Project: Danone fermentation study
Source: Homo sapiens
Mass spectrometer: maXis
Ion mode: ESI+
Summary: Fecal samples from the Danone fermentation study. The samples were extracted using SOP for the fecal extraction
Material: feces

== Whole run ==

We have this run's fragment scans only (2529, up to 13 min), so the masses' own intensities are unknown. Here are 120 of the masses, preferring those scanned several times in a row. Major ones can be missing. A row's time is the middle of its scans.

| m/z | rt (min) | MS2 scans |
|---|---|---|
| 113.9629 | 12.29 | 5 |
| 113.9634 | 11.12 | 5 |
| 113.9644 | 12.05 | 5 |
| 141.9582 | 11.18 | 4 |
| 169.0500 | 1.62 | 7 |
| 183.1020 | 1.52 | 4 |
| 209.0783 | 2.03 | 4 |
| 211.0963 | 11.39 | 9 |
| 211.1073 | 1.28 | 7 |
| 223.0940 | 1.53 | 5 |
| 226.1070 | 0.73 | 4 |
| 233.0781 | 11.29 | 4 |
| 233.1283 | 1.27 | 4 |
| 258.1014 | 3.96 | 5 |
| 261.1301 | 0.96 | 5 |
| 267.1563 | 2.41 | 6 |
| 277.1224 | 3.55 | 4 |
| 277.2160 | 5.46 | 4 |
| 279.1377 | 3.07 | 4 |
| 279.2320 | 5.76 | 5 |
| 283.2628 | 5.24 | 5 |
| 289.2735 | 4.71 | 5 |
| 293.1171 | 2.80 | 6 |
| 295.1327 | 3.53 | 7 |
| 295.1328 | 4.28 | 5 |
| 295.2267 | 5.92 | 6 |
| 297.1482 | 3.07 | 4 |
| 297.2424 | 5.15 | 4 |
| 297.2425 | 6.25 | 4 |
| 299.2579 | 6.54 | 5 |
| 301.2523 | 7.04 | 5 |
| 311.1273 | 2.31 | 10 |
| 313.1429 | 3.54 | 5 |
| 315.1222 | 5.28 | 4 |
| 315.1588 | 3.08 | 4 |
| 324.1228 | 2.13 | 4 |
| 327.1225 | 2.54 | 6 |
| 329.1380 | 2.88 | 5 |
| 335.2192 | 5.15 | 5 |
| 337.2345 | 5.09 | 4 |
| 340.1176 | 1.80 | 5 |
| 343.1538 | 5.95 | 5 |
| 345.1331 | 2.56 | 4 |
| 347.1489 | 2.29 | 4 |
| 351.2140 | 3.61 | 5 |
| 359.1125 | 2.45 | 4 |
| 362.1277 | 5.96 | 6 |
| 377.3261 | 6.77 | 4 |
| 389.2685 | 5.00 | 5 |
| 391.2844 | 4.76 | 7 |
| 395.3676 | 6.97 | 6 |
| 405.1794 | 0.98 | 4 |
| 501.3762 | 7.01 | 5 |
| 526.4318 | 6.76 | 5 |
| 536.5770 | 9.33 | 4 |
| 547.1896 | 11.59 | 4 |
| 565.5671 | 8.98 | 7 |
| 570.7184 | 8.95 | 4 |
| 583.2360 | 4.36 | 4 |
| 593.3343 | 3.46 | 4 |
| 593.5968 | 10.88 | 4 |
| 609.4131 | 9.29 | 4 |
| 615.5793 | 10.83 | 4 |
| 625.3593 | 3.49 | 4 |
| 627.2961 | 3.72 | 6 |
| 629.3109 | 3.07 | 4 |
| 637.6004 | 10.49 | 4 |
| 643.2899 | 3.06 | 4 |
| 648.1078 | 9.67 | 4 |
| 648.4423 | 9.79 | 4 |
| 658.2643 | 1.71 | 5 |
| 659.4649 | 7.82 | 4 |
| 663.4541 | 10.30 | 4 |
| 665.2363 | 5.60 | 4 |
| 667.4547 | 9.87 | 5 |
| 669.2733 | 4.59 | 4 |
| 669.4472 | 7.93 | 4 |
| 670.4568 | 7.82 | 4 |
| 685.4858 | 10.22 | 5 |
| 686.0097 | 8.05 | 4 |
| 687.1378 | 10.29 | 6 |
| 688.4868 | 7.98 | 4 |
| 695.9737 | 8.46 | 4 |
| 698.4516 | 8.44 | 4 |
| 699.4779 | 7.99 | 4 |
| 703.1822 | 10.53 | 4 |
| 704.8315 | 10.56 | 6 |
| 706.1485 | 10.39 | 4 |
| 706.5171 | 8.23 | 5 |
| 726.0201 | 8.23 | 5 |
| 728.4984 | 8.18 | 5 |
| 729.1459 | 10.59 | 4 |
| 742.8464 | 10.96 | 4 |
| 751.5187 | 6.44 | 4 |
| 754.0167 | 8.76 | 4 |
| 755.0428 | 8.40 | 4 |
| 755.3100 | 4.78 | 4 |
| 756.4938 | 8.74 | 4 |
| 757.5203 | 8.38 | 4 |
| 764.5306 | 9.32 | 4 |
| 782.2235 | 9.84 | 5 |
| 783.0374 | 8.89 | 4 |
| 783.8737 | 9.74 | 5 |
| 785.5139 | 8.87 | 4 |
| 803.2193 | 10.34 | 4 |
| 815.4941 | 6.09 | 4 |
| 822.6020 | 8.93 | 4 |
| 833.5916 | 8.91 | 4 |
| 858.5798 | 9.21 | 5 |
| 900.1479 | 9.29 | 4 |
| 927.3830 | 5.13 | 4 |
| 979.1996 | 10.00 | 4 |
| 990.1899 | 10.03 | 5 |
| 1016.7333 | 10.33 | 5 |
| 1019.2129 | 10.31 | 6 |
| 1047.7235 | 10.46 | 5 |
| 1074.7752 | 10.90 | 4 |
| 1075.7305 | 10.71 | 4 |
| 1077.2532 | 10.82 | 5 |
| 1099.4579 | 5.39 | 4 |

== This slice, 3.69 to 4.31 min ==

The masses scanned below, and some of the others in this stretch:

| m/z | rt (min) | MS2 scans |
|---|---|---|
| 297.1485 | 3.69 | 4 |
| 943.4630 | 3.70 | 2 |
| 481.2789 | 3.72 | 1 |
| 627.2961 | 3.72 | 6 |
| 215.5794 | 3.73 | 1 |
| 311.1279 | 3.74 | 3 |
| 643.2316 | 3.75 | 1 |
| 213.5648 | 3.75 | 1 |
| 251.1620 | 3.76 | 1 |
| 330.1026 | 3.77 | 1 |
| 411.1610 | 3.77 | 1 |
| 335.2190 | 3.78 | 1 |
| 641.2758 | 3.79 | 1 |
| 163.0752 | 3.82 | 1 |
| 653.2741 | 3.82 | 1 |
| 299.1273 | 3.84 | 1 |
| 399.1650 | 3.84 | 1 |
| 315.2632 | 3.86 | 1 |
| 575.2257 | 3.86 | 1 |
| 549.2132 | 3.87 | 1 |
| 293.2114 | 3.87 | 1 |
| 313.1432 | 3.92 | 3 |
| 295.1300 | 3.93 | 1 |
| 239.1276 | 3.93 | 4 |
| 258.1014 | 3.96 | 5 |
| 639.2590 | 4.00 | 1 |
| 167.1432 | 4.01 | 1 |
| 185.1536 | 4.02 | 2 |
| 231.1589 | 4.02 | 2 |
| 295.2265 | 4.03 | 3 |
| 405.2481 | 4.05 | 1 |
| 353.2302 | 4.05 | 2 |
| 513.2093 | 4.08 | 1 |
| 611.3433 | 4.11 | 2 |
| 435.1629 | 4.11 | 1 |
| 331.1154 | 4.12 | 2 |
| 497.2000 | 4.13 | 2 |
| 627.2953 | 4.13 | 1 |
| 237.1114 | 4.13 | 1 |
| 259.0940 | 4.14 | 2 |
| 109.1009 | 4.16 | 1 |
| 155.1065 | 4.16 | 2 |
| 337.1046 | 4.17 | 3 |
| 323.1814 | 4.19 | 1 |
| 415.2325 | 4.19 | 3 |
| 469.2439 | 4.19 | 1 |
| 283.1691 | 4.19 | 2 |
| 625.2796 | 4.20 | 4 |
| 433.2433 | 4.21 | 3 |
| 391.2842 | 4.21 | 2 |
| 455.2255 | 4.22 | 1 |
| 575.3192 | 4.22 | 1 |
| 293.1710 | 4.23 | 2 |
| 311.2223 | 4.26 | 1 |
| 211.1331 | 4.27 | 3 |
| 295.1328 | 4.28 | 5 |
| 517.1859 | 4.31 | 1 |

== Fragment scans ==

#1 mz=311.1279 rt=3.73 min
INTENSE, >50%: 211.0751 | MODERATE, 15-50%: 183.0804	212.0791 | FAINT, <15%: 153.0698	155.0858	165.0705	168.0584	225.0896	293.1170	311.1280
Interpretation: Likely formula C19H18O4 ([M+H]+, ion C19H19O4+). (p = 0.74).
Peaks:
  155.0858: C12H11+
  165.0705: C13H9+
  183.0804: C13H11O+
  211.0751: C14H11O2+
  225.0896: C15H13O2+
  293.1170: C19H17O3+
  311.1280: C19H19O4+ precursor
Possible structures for C19H18O4 [M+H]+ (probability):
  O=C1CCc2ccc(O)c(c2)-c2cc(ccc2O)CCC(=O)C1 (in silico) (0.07)
  O=C1C=CC(O)Cc2ccc(O)c(c2)-c2cc(ccc2O)CC1 (0.06)
  other (0.87)

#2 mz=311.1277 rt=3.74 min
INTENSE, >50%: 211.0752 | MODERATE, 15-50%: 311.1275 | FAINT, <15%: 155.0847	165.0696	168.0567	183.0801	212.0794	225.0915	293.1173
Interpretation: Composition C19H19O4+; not identified further. (p = 1.00).
Peaks:
  155.0847: C12H11+
  165.0696: C13H9+
  183.0801: C13H11O+
  211.0752: C14H11O2+
  225.0915: C15H13O2+
  293.1173: C19H17O3+
  311.1275: C19H19O4+ precursor

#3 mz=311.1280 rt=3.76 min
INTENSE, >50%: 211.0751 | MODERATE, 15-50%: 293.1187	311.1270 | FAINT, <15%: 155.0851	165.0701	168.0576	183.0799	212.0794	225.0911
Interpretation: Likely formula C19H18O4 ([M+H]+, ion C19H19O4+). (p = 0.76).
Peaks:
  155.0851: C12H11+
  165.0701: C13H9+
  183.0799: C13H11O+
  211.0751: C14H11O2+
  225.0911: C15H13O2+
  311.1270: C19H19O4+ precursor
Possible structures for C19H18O4 [M+H]+ (probability):
  O=C1CCc2ccc(O)c(c2)-c2cc(ccc2O)CCC(=O)C1 (in silico) (0.07)
  O=C1C=CC(O)Cc2ccc(O)c(c2)-c2cc(ccc2O)CC1 (0.06)
  other (0.87)

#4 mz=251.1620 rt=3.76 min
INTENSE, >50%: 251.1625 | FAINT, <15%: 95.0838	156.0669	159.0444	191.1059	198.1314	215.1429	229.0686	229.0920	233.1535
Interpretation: Tentative composition C13H24NaO3+. A better scan would help confirm this.

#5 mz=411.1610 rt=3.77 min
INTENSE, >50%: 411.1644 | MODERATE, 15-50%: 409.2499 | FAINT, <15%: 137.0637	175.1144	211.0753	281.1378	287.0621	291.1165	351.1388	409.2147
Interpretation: Tentative composition C18H28NaO9+. A better scan would help confirm this.

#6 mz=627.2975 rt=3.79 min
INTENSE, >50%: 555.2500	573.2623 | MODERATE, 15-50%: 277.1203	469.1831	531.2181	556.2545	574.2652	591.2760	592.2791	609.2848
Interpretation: Formula C32H35FN10O3 ([M+H]+), rings plus double bonds: 20. No structure assigned.
Peaks:
  531.2181: C29H24FN10+
  573.2623: C32H30FN10+
  591.2760: C32H32FN10O+
  592.2791: C32H34N9O3+
  609.2848: C32H34FN10O2+

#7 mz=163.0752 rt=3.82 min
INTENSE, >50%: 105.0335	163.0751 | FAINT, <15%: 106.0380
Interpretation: Composition C10H11O2+; not identified further. A better scan would help confirm this. (p = 0.98).
Peaks:
  105.0335: C7H5O+
  163.0751: C10H11O2+ precursor
Possible structures for C10H10O2 [M+H]+ (probability):
  Benzoylacetone, CC(=O)CC(=O)c1ccccc1 (0.37)
  Allyl benzoate, C=CCOC(=O)c1ccccc1 (0.16)
  other (0.47)

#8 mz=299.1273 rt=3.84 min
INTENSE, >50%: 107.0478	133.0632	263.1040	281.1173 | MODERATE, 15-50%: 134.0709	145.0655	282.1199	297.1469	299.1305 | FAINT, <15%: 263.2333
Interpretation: Tentatively Enterolactone, O=C1OCC(Cc2cccc(O)c2)C1Cc1cccc(O)c1 (C18H18O4, [M+H]+).

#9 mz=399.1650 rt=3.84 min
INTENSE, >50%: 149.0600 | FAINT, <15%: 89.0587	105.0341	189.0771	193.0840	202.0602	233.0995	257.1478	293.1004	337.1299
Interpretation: Tentative composition C19H27O9+. A better scan would help confirm this. (p = 0.81).
Peaks:
  89.0587: C4H9O2+
  105.0341: C7H5O+
  149.0600: C9H9O2+
  293.1004: C15H17O6+

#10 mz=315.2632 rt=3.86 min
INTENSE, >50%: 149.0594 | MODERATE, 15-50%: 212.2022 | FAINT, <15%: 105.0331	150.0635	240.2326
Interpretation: [M+H]+ of C17H34N2O3, probably carboxymethyl-[3-(decanoylamino)propyl]-dimethylazanium, CCCCCCCCCC(=O)NCCC[N+](C)(C)CC(=O)O. (p = 0.72).
Peaks:
  105.0331: C7H5O+
  149.0594: C9H9O2+
  240.2326: C15H30NO+
Possible structures for C17H35N2O3 [M+H]+ (probability):
  carboxymethyl-[3-(decanoylamino)propyl]-dimethylazanium, CCCCCCCCCC(=O)NCCC[N+](C)(C)CC(=O)O (0.72)
  other (0.28)

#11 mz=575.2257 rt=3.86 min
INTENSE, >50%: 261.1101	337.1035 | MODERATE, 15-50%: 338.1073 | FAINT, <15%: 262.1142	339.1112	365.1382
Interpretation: Tentative composition C31H36NaO9+. (p = 0.60).
Peaks:
  261.1101: C13H18NaO4+
  337.1035: C18H18NaO5+
  365.1382: C22H21O5+

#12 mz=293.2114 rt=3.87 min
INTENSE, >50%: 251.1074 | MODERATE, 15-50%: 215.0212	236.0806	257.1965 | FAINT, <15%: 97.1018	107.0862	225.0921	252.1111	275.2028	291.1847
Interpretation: Tentative composition C18H29O3+. Some main peaks are unassigned, so the spectrum may be mixed.

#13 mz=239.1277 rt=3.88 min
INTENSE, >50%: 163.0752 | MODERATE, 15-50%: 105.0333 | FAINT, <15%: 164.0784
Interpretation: Likely formula C13H18O4 ([M+H]+, ion C13H19O4+). (p = 1.00).
Peaks:
  105.0333: C7H5O+
  163.0752: C10H11O2+
Possible structures for C13H18O4 [M+H]+ (probability):
  1-(2-hydroxypropoxy)propan-2-yl benzoate, CC(O)COCC(C)OC(=O)c1ccccc1 (0.19)
  1-(1-hydroxypropan-2-yloxy)propan-2-yl benzoate, CC(CO)OCC(C)OC(=O)c1ccccc1 (0.09)
  2-(2-hydroxypropoxy)propyl benzoate, CC(O)COC(C)COC(=O)c1ccccc1 (0.08)
  3-(3-hydroxypropoxy)propyl benzoate, O=C(OCCCOCCCO)c1ccccc1 (0.06)
  2-(1-hydroxypropan-2-yloxy)propyl benzoate, CC(CO)OC(C)COC(=O)c1ccccc1 (0.04)
  other (0.54)

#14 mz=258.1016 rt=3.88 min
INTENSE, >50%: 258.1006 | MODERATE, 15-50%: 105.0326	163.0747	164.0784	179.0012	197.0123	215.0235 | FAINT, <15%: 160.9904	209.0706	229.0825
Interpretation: Reads as calcium adduct ion (CaC10H20NO4+). (p = 0.52)

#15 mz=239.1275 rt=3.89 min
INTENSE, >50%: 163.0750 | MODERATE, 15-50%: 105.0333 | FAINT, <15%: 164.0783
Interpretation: Likely formula C13H18O4 ([M+H]+, ion C13H19O4+). (p = 1.00).
Peaks:
  105.0333: C7H5O+
  163.0750: C10H11O2+

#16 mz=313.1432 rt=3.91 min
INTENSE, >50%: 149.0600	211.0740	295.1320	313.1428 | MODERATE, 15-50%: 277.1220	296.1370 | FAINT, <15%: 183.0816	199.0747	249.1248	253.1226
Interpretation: Composition C19H21O4+; not identified further. (p = 1.00).
Peaks:
  149.0600: C9H9O2+
  199.0747: C13H11O2+
  211.0740: C14H11O2+
  253.1226: C17H17O2+
  277.1220: C19H17O2+
  295.1320: C19H19O3+
  313.1428: C19H21O4+ precursor

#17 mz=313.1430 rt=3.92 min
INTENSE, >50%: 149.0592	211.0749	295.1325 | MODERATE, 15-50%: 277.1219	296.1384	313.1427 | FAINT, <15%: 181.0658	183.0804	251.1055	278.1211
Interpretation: Composition C19H21O4+; not identified further. (p = 1.00).
Peaks:
  149.0592: C9H9O2+
  183.0804: C13H11O+
  211.0749: C14H11O2+
  251.1055: C17H15O2+
  277.1219: C19H17O2+
  295.1325: C19H19O3+
  313.1427: C19H21O4+ precursor

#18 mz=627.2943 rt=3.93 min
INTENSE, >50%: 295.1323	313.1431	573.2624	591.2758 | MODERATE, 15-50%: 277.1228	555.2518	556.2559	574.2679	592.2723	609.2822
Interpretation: Tentative composition C38H43O8+. (p = 0.61).
Peaks:
  277.1228: C19H17O2+
  295.1323: C19H19O3+
  313.1431: C19H21O4+
  555.2518: C38H35O4+
  573.2624: C38H37O5+
  591.2758: C38H39O6+
  609.2822: C38H41O7+

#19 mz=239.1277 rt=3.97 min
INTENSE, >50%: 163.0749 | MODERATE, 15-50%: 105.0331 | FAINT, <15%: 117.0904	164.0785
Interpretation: Likely formula C13H18O4 ([M+H]+, ion C13H19O4+). (p = 1.00).
Peaks:
  105.0331: C7H5O+
  117.0904: C6H13O2+
  163.0749: C10H11O2+

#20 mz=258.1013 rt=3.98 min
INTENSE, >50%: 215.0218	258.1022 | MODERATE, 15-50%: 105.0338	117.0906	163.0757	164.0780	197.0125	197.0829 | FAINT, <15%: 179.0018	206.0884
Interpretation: Reads as calcium adduct ion (CaC10H20NO4+). (p = 0.52)

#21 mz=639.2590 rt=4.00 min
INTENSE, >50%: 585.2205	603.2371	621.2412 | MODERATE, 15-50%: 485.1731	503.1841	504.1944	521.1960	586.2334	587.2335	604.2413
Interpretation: Precursor loses 2 H2O to 603.2371.

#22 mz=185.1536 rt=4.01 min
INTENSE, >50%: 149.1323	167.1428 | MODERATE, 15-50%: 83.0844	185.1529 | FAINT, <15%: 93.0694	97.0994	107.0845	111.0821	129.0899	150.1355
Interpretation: Composition C11H21O2+; not identified further. A better scan would help confirm this. (p = 0.98).
Peaks:
  93.0694: C7H9+
  107.0845: C8H11+
  129.0899: C7H13O2+
  149.1323: C11H17+
  167.1428: C11H19O+
  185.1529: C11H21O2+ precursor

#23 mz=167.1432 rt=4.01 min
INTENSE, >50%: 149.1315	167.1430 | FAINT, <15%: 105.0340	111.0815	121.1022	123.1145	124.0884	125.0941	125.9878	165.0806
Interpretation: Composition C11H19O+; not identified further. (p = 0.99).
Peaks:
  149.1315: C11H17+
  167.1430: C11H19O+ precursor
Possible structures (probability):
  gamma-Undecalactone, CCCCCCCC1CCC(=O)O1 as [M+H-H2O]+ (0.26)
  3-methyl-2-pentylidenecyclopentan-1-one, CCCCC=C1C(=O)CCC1C as [M+H]+ (0.12)
  6-butyl-5-methylcyclohex-2-en-1-one, CCCCC1C(=O)C=CCC1C as [M+H]+ (0.09)
  delta-Undecalactone, CCCCCCC1CCCC(=O)O1 as [M+H-H2O]+ (0.07)
  other (0.46)

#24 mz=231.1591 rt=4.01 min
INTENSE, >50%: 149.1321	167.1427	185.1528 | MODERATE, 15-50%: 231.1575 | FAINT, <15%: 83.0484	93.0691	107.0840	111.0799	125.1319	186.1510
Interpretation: Likely formula C12H22O4 ([M+H]+, ion C12H23O4+). (p = 0.96).
Peaks:
  83.0484: C5H7O+
  93.0691: C7H9+
  111.0799: C7H11O+
  125.1319: C9H17+
  149.1321: C11H17+
  167.1427: C11H19O+
  185.1528: C11H21O2+
  231.1575: C12H23O4+ precursor

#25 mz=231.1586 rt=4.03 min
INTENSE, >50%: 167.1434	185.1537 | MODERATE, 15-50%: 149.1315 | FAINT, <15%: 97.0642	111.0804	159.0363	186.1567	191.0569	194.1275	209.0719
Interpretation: Composition C12H23O4+; not identified further. (p = 0.99).
Peaks:
  97.0642: C6H9O+
  111.0804: C7H11O+
  149.1315: C11H17+
  167.1434: C11H19O+
  185.1537: C11H21O2+

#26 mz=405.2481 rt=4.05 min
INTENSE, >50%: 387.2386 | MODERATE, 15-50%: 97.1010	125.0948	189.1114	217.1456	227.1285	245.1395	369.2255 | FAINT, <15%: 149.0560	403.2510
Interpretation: Tentative composition C20H37O8+.
Peaks:
  97.1010: C7H13+
  189.1114: C9H17O4+
  227.1285: C12H19O4+
  369.2255: C20H33O6+
  387.2386: C20H35O7+

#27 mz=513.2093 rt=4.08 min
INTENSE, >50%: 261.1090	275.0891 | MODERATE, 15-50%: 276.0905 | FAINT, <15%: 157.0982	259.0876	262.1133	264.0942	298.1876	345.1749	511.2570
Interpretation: Likely formula C26H34O9 ([M+Na]+, ion C26H34NaO9+). (p = 0.84).
Peaks:
  261.1090: C13H18NaO4+
  275.0891: C13H16NaO5+

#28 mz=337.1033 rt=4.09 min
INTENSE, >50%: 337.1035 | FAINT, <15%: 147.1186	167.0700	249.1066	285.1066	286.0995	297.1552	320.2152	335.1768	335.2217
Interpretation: No confident match or formula.

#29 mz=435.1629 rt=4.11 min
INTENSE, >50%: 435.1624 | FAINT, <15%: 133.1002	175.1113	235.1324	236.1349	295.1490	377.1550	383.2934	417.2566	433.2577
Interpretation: Tentative composition C20H28NaO9+. A better scan would help confirm this. (p = 0.78).
Peaks:
  133.1002: C10H13+
  175.1113: C12H15O+
  235.1324: C14H19O3+
  377.1550: C18H26NaO7+
  435.1624: C20H28NaO9+ precursor

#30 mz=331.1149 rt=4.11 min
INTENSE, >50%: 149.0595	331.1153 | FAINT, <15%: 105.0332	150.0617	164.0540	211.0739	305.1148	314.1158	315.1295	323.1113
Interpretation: Tentative composition C16H20NaO6+. (p = 0.61).
Peaks:
  105.0332: C7H5O+
  149.0595: C9H9O2+
  331.1153: C16H20NaO6+ precursor

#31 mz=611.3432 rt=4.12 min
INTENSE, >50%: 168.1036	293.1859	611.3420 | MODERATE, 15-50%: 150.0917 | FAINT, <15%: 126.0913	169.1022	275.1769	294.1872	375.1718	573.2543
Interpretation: Likely formula C33H46N4O7 ([M+H]+, ion C33H47N4O7+). A better scan would help confirm this. (p = 0.79).
Peaks:
  126.0913: C7H12NO+
  150.0917: C9H12NO+
  293.1859: C16H25N2O3+
  375.1718: C23H23N2O3+
  611.3420: C33H47N4O7+ precursor

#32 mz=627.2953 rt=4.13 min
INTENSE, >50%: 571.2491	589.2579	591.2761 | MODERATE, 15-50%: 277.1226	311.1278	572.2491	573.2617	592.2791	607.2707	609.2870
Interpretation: Ion C32H36FN10O3+; neutral C32H35FN10O3, RDBE 20; structure open.
Peaks:
  311.1278: C20H15N4+
  572.2491: C29H31FN9O3+
  573.2617: C32H30FN10+
  591.2761: C32H32FN10O+
  592.2791: C32H34N9O3+
  609.2870: C32H34FN10O2+

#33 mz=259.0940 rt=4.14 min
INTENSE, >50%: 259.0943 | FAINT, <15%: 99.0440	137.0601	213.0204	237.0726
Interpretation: Tentative composition C13H16NaO4+. A better scan would help confirm this. (p = 0.87).
Peaks:
  99.0440: C5H7O2+
  137.0601: C8H9O2+
  259.0943: C13H16NaO4+ precursor
Possible structures for C13H16O4 [M+Na]+ (probability):
  3-[(4-hydroxy-3-methoxyphenyl)methyl]pentane-2,4-dione, COc1cc(CC(C(C)=O)C(C)=O)ccc1O (0.11)
  O=C1CCCC(=O)C1CC1C(=O)CCCC1=O (0.03)
  other (0.86)

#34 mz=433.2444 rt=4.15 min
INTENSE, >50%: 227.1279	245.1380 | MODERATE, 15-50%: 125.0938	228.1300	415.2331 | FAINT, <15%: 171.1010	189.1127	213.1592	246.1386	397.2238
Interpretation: Tentative composition C21H37O9+.
Peaks:
  171.1010: C9H15O3+
  189.1127: C9H17O4+
  227.1279: C12H19O4+
  245.1380: C12H21O5+
  397.2238: C21H33O7+
  415.2331: C21H35O8+

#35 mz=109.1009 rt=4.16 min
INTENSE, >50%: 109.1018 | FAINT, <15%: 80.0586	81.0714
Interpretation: Composition C8H13+; not identified further. A better scan would help confirm this.

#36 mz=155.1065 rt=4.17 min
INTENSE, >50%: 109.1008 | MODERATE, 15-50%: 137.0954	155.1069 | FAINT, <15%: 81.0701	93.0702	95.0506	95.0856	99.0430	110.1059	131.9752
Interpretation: Likely formula C9H14O2 ([M+H]+, ion C9H15O2+). (p = 0.98).
Peaks:
  81.0701: C6H9+
  93.0702: C7H9+
  95.0856: C7H11+
  99.0430: C5H7O2+
  109.1008: C8H13+
  137.0954: C9H13O+
  155.1069: C9H15O2+ precursor
Possible structures for C9H14O2 [M+H]+ (probability):
  2-nonen-4-olide, CCCCCC1C=CC(=O)O1 (0.43)
  2-butan-2-yl-2,3-dihydropyran-6-one, CCC(C)C1CC=CC(=O)O1 (0.05)
  2-butyl-3-methyl-2H-furan-5-one, CCCCC1OC(=O)C=C1C (0.03)
  other (0.49)

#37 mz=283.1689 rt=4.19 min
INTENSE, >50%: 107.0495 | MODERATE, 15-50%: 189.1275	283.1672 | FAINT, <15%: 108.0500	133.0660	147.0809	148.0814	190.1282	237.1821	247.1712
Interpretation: Likely formula C19H22O2 ([M+H]+, ion C19H23O2+). A better scan would help confirm this. (p = 0.73).
Peaks:
  107.0495: C7H7O+
  147.0809: C10H11O+
  189.1275: C13H17O+
  283.1672: C19H23O2+ precursor

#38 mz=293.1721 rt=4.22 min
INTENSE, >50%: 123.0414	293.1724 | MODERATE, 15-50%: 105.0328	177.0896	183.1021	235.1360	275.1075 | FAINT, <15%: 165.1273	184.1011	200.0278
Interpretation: Tentative composition C15H26NaO4+.

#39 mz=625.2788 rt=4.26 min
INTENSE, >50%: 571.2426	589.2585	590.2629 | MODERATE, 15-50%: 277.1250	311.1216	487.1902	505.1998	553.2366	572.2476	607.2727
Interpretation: Tentative composition C38H41O8+.

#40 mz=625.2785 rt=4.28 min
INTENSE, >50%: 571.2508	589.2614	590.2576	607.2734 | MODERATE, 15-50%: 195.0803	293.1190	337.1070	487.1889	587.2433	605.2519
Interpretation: Tentative composition C38H41O8+. A better scan would help confirm this.

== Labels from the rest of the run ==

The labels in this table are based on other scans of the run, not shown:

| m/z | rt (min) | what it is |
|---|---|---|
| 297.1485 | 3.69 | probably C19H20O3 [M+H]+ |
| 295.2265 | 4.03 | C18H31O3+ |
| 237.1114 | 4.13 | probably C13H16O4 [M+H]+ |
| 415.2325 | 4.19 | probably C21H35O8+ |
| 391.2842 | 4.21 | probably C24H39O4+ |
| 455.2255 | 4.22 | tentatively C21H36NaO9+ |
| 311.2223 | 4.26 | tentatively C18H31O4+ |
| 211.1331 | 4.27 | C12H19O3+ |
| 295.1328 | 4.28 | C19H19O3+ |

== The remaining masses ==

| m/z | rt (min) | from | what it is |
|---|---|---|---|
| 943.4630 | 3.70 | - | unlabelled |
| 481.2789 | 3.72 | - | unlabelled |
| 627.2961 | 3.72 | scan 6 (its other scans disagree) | probably C32H35FN10O3 [M+H]+ |
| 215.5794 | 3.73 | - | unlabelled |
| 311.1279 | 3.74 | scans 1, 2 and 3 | probably C19H18O4 [M+H]+ |
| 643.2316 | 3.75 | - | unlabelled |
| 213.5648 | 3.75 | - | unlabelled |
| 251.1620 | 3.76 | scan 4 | tentatively C13H24NaO3+ |
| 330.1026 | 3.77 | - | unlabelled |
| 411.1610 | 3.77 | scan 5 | tentatively C18H28NaO9+ |
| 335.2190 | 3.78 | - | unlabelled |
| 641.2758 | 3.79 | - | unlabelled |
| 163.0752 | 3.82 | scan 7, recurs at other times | probably C10H11O2+ (perhaps background, or a peak's tail) |
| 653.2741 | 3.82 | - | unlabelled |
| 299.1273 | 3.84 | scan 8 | tentatively Enterolactone, C18H18O4 [M+H]+ |
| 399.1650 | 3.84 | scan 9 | tentatively C19H27O9+ |
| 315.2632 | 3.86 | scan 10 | likely carboxymethyl-[3-(decanoylamino)propyl]-dimethylazanium, C17H34N2O3 [M+H]+, usually a lab contaminant |
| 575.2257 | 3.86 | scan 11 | tentatively C31H36NaO9+ |
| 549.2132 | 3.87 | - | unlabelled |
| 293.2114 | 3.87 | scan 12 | tentatively C18H29O3+ (the spectrum may be mixed) |
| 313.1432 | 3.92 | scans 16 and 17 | C19H21O4+ |
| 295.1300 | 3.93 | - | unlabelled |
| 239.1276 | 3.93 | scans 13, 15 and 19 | probably C13H18O4 [M+H]+ |
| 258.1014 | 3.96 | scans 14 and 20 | probably a calcium adduct ion |
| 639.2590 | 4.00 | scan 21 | unlabelled |
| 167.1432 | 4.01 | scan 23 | C11H19O+ |
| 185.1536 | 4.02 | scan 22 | probably C11H21O2+ |
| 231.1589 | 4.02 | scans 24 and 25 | probably C12H22O4 [M+H]+ |
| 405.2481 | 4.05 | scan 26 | tentatively C20H37O8+ |
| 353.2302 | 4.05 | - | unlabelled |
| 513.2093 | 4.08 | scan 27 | probably C26H34O9 [M+Na]+ |
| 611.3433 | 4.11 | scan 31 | probably C33H46N4O7 [M+H]+ |
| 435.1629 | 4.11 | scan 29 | tentatively C20H28NaO9+ |
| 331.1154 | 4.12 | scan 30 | tentatively C16H20NaO6+ |
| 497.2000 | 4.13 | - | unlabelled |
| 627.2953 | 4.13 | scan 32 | C32H36FN10O3+ |
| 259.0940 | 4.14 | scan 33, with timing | probably [M+Na]+ of the molecule that gives 237.1114 (C13H16O4) |
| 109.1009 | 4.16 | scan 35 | probably C8H13+ |
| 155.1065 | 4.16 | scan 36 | probably C9H14O2 [M+H]+ |
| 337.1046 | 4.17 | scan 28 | unlabelled |
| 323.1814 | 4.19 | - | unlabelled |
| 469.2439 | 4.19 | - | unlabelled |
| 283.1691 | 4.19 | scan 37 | probably C19H22O2 [M+H]+ |
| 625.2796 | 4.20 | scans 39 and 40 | tentatively C38H41O8+ |
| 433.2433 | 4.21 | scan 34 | tentatively C21H37O9+ |
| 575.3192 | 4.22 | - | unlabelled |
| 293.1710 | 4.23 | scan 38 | tentatively C15H26NaO4+ |
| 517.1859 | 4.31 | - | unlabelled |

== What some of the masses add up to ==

- At 4.13 min, 2 masses probably come from one molecule, C13H16O4: 237.1114 [M+H]+ and 259.0940 [M+Na]+.